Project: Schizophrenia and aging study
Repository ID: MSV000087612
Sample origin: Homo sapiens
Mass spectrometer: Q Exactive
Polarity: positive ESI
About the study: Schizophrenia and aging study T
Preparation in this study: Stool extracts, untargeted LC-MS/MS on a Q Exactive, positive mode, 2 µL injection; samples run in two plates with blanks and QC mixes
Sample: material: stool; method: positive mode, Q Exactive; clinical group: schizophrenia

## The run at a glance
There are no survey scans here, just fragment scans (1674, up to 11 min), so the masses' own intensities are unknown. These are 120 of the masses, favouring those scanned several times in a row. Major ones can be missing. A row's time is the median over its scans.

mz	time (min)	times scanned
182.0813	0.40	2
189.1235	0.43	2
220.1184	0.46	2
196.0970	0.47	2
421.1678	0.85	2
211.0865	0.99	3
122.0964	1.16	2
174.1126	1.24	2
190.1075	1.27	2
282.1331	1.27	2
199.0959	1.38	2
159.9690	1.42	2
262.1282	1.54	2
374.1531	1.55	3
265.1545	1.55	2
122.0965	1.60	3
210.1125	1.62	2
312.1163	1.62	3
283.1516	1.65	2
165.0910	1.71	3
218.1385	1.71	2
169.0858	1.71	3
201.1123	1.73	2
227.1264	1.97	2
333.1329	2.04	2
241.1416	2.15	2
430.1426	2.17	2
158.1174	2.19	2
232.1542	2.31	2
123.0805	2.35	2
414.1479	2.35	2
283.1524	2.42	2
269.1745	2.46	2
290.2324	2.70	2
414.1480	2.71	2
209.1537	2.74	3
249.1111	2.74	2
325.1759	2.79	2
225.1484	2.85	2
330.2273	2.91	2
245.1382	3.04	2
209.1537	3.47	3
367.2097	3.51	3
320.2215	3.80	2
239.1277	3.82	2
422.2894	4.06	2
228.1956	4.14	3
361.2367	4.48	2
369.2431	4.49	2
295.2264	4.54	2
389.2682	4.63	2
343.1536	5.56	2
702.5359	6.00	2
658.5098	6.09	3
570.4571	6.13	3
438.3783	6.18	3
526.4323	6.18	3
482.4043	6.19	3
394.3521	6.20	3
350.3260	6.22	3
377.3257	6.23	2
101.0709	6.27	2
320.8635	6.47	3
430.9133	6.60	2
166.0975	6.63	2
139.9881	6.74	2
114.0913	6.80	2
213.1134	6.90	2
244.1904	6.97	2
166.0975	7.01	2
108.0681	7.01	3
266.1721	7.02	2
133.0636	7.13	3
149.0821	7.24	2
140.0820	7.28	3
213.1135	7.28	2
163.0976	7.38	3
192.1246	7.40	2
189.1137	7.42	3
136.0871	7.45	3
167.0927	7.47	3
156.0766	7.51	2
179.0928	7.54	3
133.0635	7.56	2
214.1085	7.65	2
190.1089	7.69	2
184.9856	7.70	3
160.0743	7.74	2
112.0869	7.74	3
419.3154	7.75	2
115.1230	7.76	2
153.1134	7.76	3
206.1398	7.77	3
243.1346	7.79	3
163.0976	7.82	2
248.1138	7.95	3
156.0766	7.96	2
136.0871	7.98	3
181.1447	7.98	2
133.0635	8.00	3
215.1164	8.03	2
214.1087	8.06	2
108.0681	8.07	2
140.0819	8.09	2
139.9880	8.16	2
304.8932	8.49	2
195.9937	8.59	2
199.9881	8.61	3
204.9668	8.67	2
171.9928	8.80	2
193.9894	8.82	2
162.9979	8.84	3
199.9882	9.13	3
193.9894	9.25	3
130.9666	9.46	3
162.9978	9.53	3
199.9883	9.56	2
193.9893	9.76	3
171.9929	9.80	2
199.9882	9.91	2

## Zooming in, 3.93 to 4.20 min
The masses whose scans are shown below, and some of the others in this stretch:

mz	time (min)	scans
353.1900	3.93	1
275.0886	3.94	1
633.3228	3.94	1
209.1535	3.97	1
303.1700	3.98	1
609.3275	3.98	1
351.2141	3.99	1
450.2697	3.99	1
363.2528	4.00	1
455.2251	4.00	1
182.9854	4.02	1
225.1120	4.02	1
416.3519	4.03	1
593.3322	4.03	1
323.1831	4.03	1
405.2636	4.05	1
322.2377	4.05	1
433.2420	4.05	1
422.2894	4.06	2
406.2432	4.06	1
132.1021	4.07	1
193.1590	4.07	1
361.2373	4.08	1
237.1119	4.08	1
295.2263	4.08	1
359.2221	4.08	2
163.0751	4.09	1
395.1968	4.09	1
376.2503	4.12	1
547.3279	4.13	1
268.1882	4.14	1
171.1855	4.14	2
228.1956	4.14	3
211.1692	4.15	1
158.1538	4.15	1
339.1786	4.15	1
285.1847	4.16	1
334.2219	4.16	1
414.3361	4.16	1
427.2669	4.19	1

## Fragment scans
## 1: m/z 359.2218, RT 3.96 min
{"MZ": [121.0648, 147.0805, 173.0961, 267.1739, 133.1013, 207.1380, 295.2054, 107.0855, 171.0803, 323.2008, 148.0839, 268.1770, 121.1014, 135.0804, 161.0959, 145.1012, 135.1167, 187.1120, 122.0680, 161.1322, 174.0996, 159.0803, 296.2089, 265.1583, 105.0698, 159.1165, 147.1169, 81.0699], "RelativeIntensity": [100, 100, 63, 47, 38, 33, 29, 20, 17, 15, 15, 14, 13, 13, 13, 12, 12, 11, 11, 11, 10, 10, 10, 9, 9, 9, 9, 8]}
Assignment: Ion C22H31O4+, likely [M+H]+ of C22H30O4; structure open. Likely class: Steroids and steroid derivatives.
Annotated peaks: 81.0699 = C6H9+ | 105.0698 = C8H9+ | 107.0855 = C8H11+ | 121.0648 = C8H9O+ | 121.1014 = C9H13+ | 133.1013 = C10H13+ | 135.0804 = C9H11O+ | 135.1167 = C10H15+ | 145.1012 = C11H13+ | 147.0805 = C10H11O+ | 147.1169 = C11H15+ | 159.0803 = C11H11O+ | 159.1165 = C12H15+ | 161.0959 = C11H13O+ | 161.1322 = C12H17+ | 171.0803 = C12H11O+ | 173.0961 = C12H13O+ | 187.1120 = C13H15O+ | 207.1380 = C13H19O2+ | 265.1583 = C19H21O+ | 267.1739 = C19H23O+ | 295.2054 = C21H27O+ | 323.2008 = C22H27O2+

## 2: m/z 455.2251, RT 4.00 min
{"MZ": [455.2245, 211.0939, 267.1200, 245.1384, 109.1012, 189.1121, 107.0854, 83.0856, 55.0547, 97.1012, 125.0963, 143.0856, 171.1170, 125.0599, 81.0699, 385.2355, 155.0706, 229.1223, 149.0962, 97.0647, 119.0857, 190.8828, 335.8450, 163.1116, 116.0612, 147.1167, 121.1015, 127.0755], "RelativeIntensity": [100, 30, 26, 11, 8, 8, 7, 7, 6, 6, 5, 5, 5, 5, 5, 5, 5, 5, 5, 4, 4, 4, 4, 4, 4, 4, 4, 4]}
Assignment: Best ion formula, uncertain: C21H36NaO9+.
Annotated peaks: 55.0547 = C4H7+ | 81.0699 = C6H9+ | 83.0856 = C6H11+ | 97.0647 = C6H9O+ | 97.1012 = C7H13+ | 107.0854 = C8H11+ | 109.1012 = C8H13+ | 116.0612 = C9H8+• | 119.0857 = C9H11+ | 121.1015 = C9H13+ | 125.0599 = C7H9O2+ | 125.0963 = C8H13O+ | 127.0755 = C7H11O2+ | 143.0856 = C11H11+ | 147.1167 = C11H15+ | 149.0962 = C10H13O+ | 155.0706 = C8H11O3+ | 163.1116 = C11H15O+ | 171.1170 = C13H15+ | 189.1121 = C9H17O4+ | 211.0939 = C9H16NaO4+ | 229.1223 = C15H17O2+ | 245.1384 = C12H21O5+ | 267.1200 = C12H20NaO5+ | 455.2245 = C21H36NaO9+ precursor

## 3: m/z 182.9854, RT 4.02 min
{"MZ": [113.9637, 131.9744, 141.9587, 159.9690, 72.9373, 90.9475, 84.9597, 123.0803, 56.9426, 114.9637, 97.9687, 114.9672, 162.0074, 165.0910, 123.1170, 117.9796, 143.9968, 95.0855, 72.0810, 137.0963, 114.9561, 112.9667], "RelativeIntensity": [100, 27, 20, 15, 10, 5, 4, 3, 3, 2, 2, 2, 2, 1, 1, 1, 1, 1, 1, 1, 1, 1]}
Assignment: Reads as inorganic or metal-containing ion.

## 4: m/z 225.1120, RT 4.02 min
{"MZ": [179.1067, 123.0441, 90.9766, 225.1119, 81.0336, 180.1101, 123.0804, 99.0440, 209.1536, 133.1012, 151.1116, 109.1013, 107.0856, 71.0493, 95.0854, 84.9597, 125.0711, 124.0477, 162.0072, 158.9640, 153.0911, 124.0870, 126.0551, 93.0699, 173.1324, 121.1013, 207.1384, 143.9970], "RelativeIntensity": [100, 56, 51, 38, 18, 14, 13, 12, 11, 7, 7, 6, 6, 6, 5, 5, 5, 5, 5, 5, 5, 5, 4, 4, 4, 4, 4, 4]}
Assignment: Ion C12H17O4+, likely [M+H]+ of C12H16O4; structure open.
Annotated peaks: 71.0493 = C4H7O+ | 81.0336 = C5H5O+ | 93.0699 = C7H9+ | 95.0854 = C7H11+ | 99.0440 = C5H7O2+ | 107.0856 = C8H11+ | 109.1013 = C8H13+ | 121.1013 = C9H13+ | 123.0441 = C7H7O2+ | 123.0804 = C8H11O+ | 133.1012 = C10H13+ | 151.1116 = C10H15O+ | 153.0911 = C9H13O2+ | 179.1067 = C11H15O2+ | 225.1119 = C12H17O4+ precursor

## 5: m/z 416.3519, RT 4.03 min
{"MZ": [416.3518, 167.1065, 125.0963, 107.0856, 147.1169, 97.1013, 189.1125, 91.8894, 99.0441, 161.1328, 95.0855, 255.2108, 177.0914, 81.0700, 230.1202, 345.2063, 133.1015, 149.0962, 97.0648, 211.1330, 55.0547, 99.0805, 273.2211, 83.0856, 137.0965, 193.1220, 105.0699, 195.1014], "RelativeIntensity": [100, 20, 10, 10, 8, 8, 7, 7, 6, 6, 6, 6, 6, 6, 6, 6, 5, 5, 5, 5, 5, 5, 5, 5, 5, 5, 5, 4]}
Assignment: Likely Tomatidine, CC1CCC2(NC1)OC1CC3C4CCC5CC(O)CCC5(C)C4CCC3(C)C1C2C (C27H45NO2, [M+H]+).
Annotated peaks: 55.0547 = C4H7+ | 81.0700 = C6H9+ | 83.0856 = C6H11+ | 95.0855 = C7H11+ | 97.0648 = C6H9O+ | 97.1013 = C7H13+ | 99.0441 = C5H7O2+ | 99.0805 = C6H11O+ | 105.0699 = C8H9+ | 107.0856 = C8H11+ | 125.0963 = C8H13O+ | 133.1015 = C10H13+ | 137.0965 = C9H13O+ | 147.1169 = C11H15+ | 149.0962 = C10H13O+ | 161.1328 = C12H17+ | 167.1065 = C10H15O2+ | 177.0914 = C11H13O2+ | 193.1220 = C12H17O2+ | 255.2108 = C19H27+ | 273.2211 = C19H29O+ | 416.3518 = C27H46NO2+ precursor
Ranked candidates for C27H45NO2 [M+H]+: Tomatidine, CC1CCC2(NC1)OC1CC3C4CCC5CC(O)CCC5(C)C4CCC3(C)C1C2C: 78% | CC1=C(CCC(C)CN)OC2CC3C4CCC5CC(O)CCC5(C)C4CCC3(C)C12: 7% | Jurubidine, CC1CCC2(OC1)OC1CC3C4CCC5CC(N)CCC5(C)C4CCC3(C)C1C2C: 5% | none of these: 10%

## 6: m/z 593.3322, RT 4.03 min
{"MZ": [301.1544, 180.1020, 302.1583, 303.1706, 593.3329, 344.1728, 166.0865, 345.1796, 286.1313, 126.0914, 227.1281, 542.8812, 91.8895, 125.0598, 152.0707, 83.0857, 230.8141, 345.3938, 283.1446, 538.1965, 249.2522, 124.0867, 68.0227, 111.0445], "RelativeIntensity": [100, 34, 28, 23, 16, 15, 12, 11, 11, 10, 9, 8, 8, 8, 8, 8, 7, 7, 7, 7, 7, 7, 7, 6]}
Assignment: Ion C33H45N4O6+, likely [M+H]+ of C33H44N4O6; structure open. Likely class: Tetrapyrroles and derivatives.
Annotated peaks: 83.0857 = C6H11+ | 111.0445 = C6H7O2+ | 124.0867 = C6H10N3+ | 125.0598 = C7H9O2+ | 126.0914 = C7H12NO+ | 152.0707 = C8H10NO2+ | 166.0865 = C9H12NO2+ | 180.1020 = C10H14NO2+ | 227.1281 = C12H19O4+ | 283.1446 = C17H19N2O2+ | 286.1313 = C16H18N2O3+• | 301.1544 = C17H21N2O3+ | 303.1706 = C17H23N2O3+ | 344.1728 = C19H24N2O4+• | 593.3329 = C33H45N4O6+ precursor
Ranked candidates for C33H44N4O6 [M+H]+: Urobilinogen, CCC1=C(C)C(Cc2[nH]c(Cc3[nH]c(CC4NC(=O)C(C)=C4CC)c(C)c3CCC(=O)O)c(CCC(=O)O)c2C)NC1=O: 36% | none of these: 64%

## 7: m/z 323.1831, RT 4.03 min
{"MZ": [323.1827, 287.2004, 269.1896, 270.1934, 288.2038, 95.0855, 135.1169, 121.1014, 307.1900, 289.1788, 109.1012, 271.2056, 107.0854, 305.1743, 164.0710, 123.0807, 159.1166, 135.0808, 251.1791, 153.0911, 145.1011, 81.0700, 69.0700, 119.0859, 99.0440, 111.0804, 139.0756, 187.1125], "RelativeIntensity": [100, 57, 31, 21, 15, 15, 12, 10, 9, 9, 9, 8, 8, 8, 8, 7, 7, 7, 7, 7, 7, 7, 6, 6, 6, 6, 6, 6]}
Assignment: Best ion formula, uncertain: C16H28NaO5+. This ion alone may not settle the call.

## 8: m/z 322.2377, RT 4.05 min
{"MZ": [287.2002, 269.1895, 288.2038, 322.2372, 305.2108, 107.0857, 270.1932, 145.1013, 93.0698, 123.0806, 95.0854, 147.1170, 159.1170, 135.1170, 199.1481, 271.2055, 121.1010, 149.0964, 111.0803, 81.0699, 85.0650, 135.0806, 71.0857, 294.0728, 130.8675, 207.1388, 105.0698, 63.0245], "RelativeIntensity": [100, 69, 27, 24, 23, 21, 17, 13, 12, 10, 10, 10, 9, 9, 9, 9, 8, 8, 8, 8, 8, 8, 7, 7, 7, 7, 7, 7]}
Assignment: Composition C19H32NO3+; not identified further.
Annotated peaks: 71.0857 = C5H11+ | 81.0699 = C6H9+ | 85.0650 = C5H9O+ | 93.0698 = C7H9+ | 95.0854 = C7H11+ | 105.0698 = C8H9+ | 107.0857 = C8H11+ | 111.0803 = C7H11O+ | 121.1010 = C9H13+ | 123.0806 = C8H11O+ | 135.0806 = C9H11O+ | 135.1170 = C10H15+ | 145.1013 = C11H13+ | 147.1170 = C11H15+ | 149.0964 = C10H13O+ | 159.1170 = C12H15+ | 207.1388 = C13H19O2+ | 269.1895 = C19H25O+ | 287.2002 = C19H27O2+ | 305.2108 = C19H29O3+ | 322.2372 = C19H32NO3+ precursor

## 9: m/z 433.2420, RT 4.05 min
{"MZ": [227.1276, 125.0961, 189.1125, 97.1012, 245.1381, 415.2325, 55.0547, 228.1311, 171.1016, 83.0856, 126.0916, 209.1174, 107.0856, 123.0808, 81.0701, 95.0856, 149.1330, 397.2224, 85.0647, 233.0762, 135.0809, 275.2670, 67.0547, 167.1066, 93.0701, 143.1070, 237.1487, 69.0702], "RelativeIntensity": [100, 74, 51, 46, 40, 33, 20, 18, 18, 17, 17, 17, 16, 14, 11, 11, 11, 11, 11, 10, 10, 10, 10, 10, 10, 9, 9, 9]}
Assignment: Best ion formula, uncertain: C21H37O9+.
Annotated peaks: 55.0547 = C4H7+ | 67.0547 = C5H7+ | 69.0702 = C5H9+ | 81.0701 = C6H9+ | 83.0856 = C6H11+ | 85.0647 = C5H9O+ | 93.0701 = C7H9+ | 95.0856 = C7H11+ | 97.1012 = C7H13+ | 107.0856 = C8H11+ | 123.0808 = C8H11O+ | 125.0961 = C8H13O+ | 135.0809 = C9H11O+ | 143.1070 = C8H15O2+ | 149.1330 = C11H17+ | 167.1066 = C10H15O2+ | 171.1016 = C9H15O3+ | 189.1125 = C9H17O4+ | 209.1174 = C12H17O3+ | 227.1276 = C12H19O4+ | 237.1487 = C14H21O3+ | 245.1381 = C12H21O5+ | 397.2224 = C21H33O7+ | 415.2325 = C21H35O8+

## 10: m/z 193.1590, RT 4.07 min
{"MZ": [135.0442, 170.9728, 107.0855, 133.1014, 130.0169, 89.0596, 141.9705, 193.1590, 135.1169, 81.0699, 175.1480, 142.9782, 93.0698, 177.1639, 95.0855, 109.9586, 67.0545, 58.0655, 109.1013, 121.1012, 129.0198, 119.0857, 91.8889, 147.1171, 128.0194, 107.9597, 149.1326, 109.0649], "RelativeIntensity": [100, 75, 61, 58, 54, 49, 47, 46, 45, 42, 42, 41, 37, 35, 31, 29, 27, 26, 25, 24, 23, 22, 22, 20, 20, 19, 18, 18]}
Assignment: Composition C13H21O+; not identified further. Possibly formed in the source.
Annotated peaks: 67.0545 = C5H7+ | 81.0699 = C6H9+ | 93.0698 = C7H9+ | 95.0855 = C7H11+ | 107.0855 = C8H11+ | 109.0649 = C7H9O+ | 109.1013 = C8H13+ | 119.0857 = C9H11+ | 121.1012 = C9H13+ | 133.1014 = C10H13+ | 135.1169 = C10H15+ | 147.1171 = C11H15+ | 149.1326 = C11H17+ | 175.1480 = C13H19+ | 193.1590 = C13H21O+ precursor

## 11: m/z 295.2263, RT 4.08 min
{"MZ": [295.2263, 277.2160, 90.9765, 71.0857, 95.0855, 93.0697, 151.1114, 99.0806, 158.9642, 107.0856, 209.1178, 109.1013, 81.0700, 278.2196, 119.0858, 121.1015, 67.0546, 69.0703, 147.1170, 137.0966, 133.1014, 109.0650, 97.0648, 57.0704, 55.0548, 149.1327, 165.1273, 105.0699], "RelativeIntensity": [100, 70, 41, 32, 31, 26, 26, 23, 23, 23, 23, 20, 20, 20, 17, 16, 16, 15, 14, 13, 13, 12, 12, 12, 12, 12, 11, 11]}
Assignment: Ion C18H31O3+, likely [M+H]+ of C18H30O3; structure open.
Annotated peaks: 55.0548 = C4H7+ | 57.0704 = C4H9+ | 67.0546 = C5H7+ | 69.0703 = C5H9+ | 71.0857 = C5H11+ | 81.0700 = C6H9+ | 93.0697 = C7H9+ | 95.0855 = C7H11+ | 97.0648 = C6H9O+ | 99.0806 = C6H11O+ | 105.0699 = C8H9+ | 107.0856 = C8H11+ | 109.0650 = C7H9O+ | 109.1013 = C8H13+ | 119.0858 = C9H11+ | 121.1015 = C9H13+ | 133.1014 = C10H13+ | 137.0966 = C9H13O+ | 147.1170 = C11H15+ | 149.1327 = C11H17+ | 151.1114 = C10H15O+ | 165.1273 = C11H17O+ | 209.1178 = C12H17O3+ | 277.2160 = C18H29O2+ | 295.2263 = C18H31O3+ precursor

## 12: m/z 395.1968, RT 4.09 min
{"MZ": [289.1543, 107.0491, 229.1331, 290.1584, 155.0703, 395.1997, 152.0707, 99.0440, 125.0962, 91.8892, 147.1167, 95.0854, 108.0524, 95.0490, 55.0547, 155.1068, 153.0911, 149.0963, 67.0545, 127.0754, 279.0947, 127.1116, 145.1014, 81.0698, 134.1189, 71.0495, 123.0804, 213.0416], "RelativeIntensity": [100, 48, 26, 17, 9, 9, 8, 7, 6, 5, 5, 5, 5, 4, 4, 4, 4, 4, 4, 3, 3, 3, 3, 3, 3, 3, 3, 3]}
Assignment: Ion C23H27N2O4+, likely [M+H]+ of C23H26N2O4; structure open.
Annotated peaks: 95.0490 = C6H7O+ | 95.0854 = C7H11+ | 99.0440 = C5H7O2+ | 107.0491 = C7H7O+ | 125.0962 = C8H13O+ | 147.1167 = C11H15+ | 152.0707 = C8H10NO2+ | 155.0703 = C8H11O3+ | 229.1331 = C14H17N2O+ | 289.1543 = C16H21N2O3+ | 395.1997 = C23H27N2O4+ precursor

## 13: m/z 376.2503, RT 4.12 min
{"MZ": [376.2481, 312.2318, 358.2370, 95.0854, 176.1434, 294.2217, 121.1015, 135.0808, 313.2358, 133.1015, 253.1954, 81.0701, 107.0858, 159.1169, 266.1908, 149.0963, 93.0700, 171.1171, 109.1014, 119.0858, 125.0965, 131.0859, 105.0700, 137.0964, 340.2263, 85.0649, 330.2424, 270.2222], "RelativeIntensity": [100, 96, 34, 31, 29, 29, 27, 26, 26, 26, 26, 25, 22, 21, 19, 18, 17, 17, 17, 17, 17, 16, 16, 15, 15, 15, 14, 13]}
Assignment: Fragments with one fitting formula: 171.1171 C13H15+, 159.1169 C12H15+, 149.0963 C10H13O+, 137.0964 C9H13O+, 135.0808 C9H11O+, 133.1015 C10H13+, 131.0859 C10H11+, 125.0965 C8H13O+, 121.1015 C9H13+, 119.0858 C9H11+, 109.1014 C8H13+, 107.0858 C8H11+, 105.0700 C8H9+, 95.0854 C7H11+, 93.0700 C7H9+, 85.0649 C5H9O+, 81.0701 C6H9+.

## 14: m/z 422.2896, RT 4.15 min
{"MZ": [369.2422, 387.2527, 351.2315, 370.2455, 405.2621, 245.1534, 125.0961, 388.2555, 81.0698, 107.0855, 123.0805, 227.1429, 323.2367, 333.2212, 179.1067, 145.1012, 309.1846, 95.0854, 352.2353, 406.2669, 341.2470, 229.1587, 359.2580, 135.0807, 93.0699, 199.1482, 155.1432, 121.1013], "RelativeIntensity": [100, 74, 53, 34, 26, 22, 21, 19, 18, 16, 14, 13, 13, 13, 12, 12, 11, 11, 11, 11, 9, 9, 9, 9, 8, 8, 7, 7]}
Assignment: Ion C24H40NO5+, likely [M+NH4]+ of C24H36O5; structure open. Likely class: Steroids and steroid derivatives.
Annotated peaks: 81.0698 = C6H9+ | 93.0699 = C7H9+ | 95.0854 = C7H11+ | 107.0855 = C8H11+ | 121.1013 = C9H13+ | 123.0805 = C8H11O+ | 125.0961 = C8H13O+ | 135.0807 = C9H11O+ | 145.1012 = C11H13+ | 155.1432 = C10H19O+ | 179.1067 = C11H15O2+ | 199.1482 = C15H19+ | 227.1429 = C16H19O+ | 229.1587 = C16H21O+ | 245.1534 = C16H21O2+ | 309.1846 = C21H25O2+ | 323.2367 = C23H31O+ | 333.2212 = C24H29O+ | 341.2470 = C23H33O2+ | 351.2315 = C24H31O2+ | 359.2580 = C23H35O3+ | 369.2422 = C24H33O3+ | 387.2527 = C24H35O4+

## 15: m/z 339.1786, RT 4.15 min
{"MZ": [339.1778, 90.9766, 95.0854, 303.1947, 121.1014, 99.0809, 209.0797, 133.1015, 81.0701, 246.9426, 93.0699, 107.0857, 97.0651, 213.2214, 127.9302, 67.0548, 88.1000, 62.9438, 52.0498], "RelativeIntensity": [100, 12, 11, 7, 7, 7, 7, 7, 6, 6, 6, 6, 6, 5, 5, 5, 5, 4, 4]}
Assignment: Ion C16H28NaO6+, likely [M+Na]+ of C16H28O6; structure open. This ion alone may not settle the call.
Annotated peaks: 67.0548 = C5H7+ | 81.0701 = C6H9+ | 93.0699 = C7H9+ | 95.0854 = C7H11+ | 97.0651 = C6H9O+ | 99.0809 = C6H11O+ | 107.0857 = C8H11+ | 121.1014 = C9H13+ | 133.1015 = C10H13+ | 339.1778 = C16H28NaO6+ precursor

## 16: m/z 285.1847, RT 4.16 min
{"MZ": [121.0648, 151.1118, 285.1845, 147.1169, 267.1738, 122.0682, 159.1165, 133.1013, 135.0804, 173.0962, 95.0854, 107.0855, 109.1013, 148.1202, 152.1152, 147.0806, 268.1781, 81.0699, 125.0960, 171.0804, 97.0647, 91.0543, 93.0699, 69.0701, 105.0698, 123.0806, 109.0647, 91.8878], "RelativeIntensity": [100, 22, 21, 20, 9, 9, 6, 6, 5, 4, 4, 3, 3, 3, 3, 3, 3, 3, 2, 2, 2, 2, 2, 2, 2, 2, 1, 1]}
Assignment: Androsta-1,4-Dien-3,17-Dione, C19H24O2, [M+H]+, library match (level 2). SMILES O=C1CCC2C3CCC4=CC(=O)C=CC4(C)C3CCC12C. Compound class: Lipids and lipid-like molecules > Steroids and steroid derivatives.
Annotated peaks: 91.0543 = C7H7+ | 93.0699 = C7H9+ | 95.0854 = C7H11+ | 105.0698 = C8H9+ | 107.0855 = C8H11+ | 109.0647 = C7H9O+ | 109.1013 = C8H13+ | 121.0648 = C8H9O+ | 123.0806 = C8H11O+ | 133.1013 = C10H13+ | 135.0804 = C9H11O+ | 147.0806 = C10H11O+ | 147.1169 = C11H15+ | 151.1118 = C10H15O+ | 159.1165 = C12H15+ | 171.0804 = C12H11O+ | 173.0962 = C12H13O+ | 267.1738 = C19H23O+ | 285.1845 = C19H25O2+ precursor

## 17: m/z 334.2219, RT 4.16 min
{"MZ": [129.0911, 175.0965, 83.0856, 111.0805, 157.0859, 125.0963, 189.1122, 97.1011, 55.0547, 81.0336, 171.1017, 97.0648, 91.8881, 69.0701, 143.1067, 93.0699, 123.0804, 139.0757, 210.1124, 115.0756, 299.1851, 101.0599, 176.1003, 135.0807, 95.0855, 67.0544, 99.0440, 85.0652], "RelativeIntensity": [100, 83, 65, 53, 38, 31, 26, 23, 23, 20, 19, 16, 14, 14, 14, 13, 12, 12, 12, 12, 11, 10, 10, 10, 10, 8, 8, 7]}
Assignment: Appears at about the same time as scan 15, and the two masses fit one molecule, C16H28O6, as [M+Na]+ there and [M+NH4]+ here. So this ion is probably C16H32NO6+.
Annotated peaks: 55.0547 = C4H7+ | 67.0544 = C5H7+ | 69.0701 = C5H9+ | 81.0336 = C5H5O+ | 83.0856 = C6H11+ | 85.0652 = C5H9O+ | 93.0699 = C7H9+ | 95.0855 = C7H11+ | 97.0648 = C6H9O+ | 97.1011 = C7H13+ | 99.0440 = C5H7O2+ | 101.0599 = C5H9O2+ | 111.0805 = C7H11O+ | 115.0756 = C6H11O2+ | 123.0804 = C8H11O+ | 125.0963 = C8H13O+ | 129.0911 = C7H13O2+ | 135.0807 = C9H11O+ | 139.0757 = C8H11O2+ | 143.1067 = C8H15O2+ | 157.0859 = C8H13O3+ | 171.1017 = C9H15O3+ | 175.0965 = C8H15O4+ | 189.1122 = C9H17O4+ | 299.1851 = C16H27O5+

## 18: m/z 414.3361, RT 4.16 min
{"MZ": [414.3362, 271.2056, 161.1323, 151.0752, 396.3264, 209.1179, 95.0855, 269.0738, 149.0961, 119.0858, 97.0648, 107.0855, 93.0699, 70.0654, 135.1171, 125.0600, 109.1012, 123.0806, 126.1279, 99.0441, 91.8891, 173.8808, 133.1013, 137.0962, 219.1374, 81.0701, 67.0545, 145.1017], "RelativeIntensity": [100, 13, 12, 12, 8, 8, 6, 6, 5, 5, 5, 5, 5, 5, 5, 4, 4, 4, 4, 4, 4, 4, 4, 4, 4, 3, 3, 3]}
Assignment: Ion C27H44NO2+, likely [M+H]+ of C27H43NO2; structure open. Likely class: Steroids and steroid derivatives.
Annotated peaks: 67.0545 = C5H7+ | 70.0654 = C4H8N+ | 81.0701 = C6H9+ | 93.0699 = C7H9+ | 95.0855 = C7H11+ | 97.0648 = C6H9O+ | 99.0441 = C5H7O2+ | 107.0855 = C8H11+ | 109.1012 = C8H13+ | 119.0858 = C9H11+ | 123.0806 = C8H11O+ | 125.0600 = C7H9O2+ | 126.1279 = C8H16N+ | 133.1013 = C10H13+ | 135.1171 = C10H15+ | 137.0962 = C9H13O+ | 145.1017 = C11H13+ | 149.0961 = C10H13O+ | 151.0752 = C9H11O2+ | 161.1323 = C12H17+ | 219.1374 = C14H19O2+ | 271.2056 = C19H27O+ | 396.3264 = C27H42NO+ | 414.3362 = C27H44NO2+ precursor
Ranked candidates for C27H43NO2 [M+H]+: CC1CCC2(NC1)OC1CC3C4CCC5CCC=C(O)C5(C)C4CCC3(C)C1C2C: 10% | CC1CCC2(NC1)OC1CC3C4CCC5C=C(O)CCC5(C)C4CCC3(C)C1C2C (in silico): 9% | none of these: 81%

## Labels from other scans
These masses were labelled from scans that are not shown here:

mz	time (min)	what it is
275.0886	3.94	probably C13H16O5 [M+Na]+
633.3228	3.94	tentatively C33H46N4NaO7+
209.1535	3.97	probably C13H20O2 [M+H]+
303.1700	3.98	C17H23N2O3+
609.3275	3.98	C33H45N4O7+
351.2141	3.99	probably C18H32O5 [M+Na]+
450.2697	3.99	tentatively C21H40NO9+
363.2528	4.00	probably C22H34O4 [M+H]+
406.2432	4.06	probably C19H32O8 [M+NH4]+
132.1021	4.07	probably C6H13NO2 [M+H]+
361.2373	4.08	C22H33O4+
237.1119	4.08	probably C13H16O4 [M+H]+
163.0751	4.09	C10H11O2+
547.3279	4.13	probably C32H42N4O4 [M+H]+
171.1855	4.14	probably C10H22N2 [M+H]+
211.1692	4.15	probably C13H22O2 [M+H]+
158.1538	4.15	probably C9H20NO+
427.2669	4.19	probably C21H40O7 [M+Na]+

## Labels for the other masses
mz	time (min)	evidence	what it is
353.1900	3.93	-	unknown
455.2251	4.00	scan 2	tentatively C21H36NaO9+
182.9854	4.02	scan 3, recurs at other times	probably an inorganic or metal-containing ion (perhaps background, or a peak's tail)
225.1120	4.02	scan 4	probably C12H16O4 [M+H]+
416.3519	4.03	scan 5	likely Tomatidine, C27H45NO2 [M+H]+
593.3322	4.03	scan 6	probably C33H44N4O6 [M+H]+
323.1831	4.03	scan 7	tentatively C16H28NaO5+
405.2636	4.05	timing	probably [M+H]+ of the molecule that gives 422.2894 (C24H36O5)
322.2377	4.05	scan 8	C19H32NO3+
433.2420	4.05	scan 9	tentatively C21H37O9+
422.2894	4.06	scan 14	probably C24H36O5 [M+NH4]+
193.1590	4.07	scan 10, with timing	probably [M+H-H2O]+ of the molecule that gives 211.1692 (C13H22O2)
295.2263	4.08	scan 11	probably C18H30O3 [M+H]+
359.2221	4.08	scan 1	probably C22H30O4 [M+H]+
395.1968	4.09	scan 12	probably C23H26N2O4 [M+H]+
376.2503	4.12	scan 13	unknown
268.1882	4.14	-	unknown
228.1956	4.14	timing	probably [M+NH4]+ of the molecule that gives 211.1692 (C13H22O2)
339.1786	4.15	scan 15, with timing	probably [M+Na]+ of the molecule that gives 334.2219 (C16H28O6)
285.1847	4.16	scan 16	putatively Androsta-1,4-Dien-3,17-Dione, C19H24O2 [M+H]+
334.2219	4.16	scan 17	probably C16H28O6 [M+NH4]+
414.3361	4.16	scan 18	probably C27H43NO2 [M+H]+

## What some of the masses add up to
- At 4.06 min, 2 masses probably come from one molecule, C24H36O5: 422.2894 [M+NH4]+ and 405.2636 [M+H]+.
- At 4.15 min, 3 masses probably come from one molecule, C13H22O2: 211.1692 [M+H]+, 228.1956 [M+NH4]+ and 193.1590 [M+H-H2O]+.
- At 4.16 min, 2 masses probably come from one molecule, C16H28O6: 334.2219 [M+NH4]+ and 339.1786 [M+Na]+.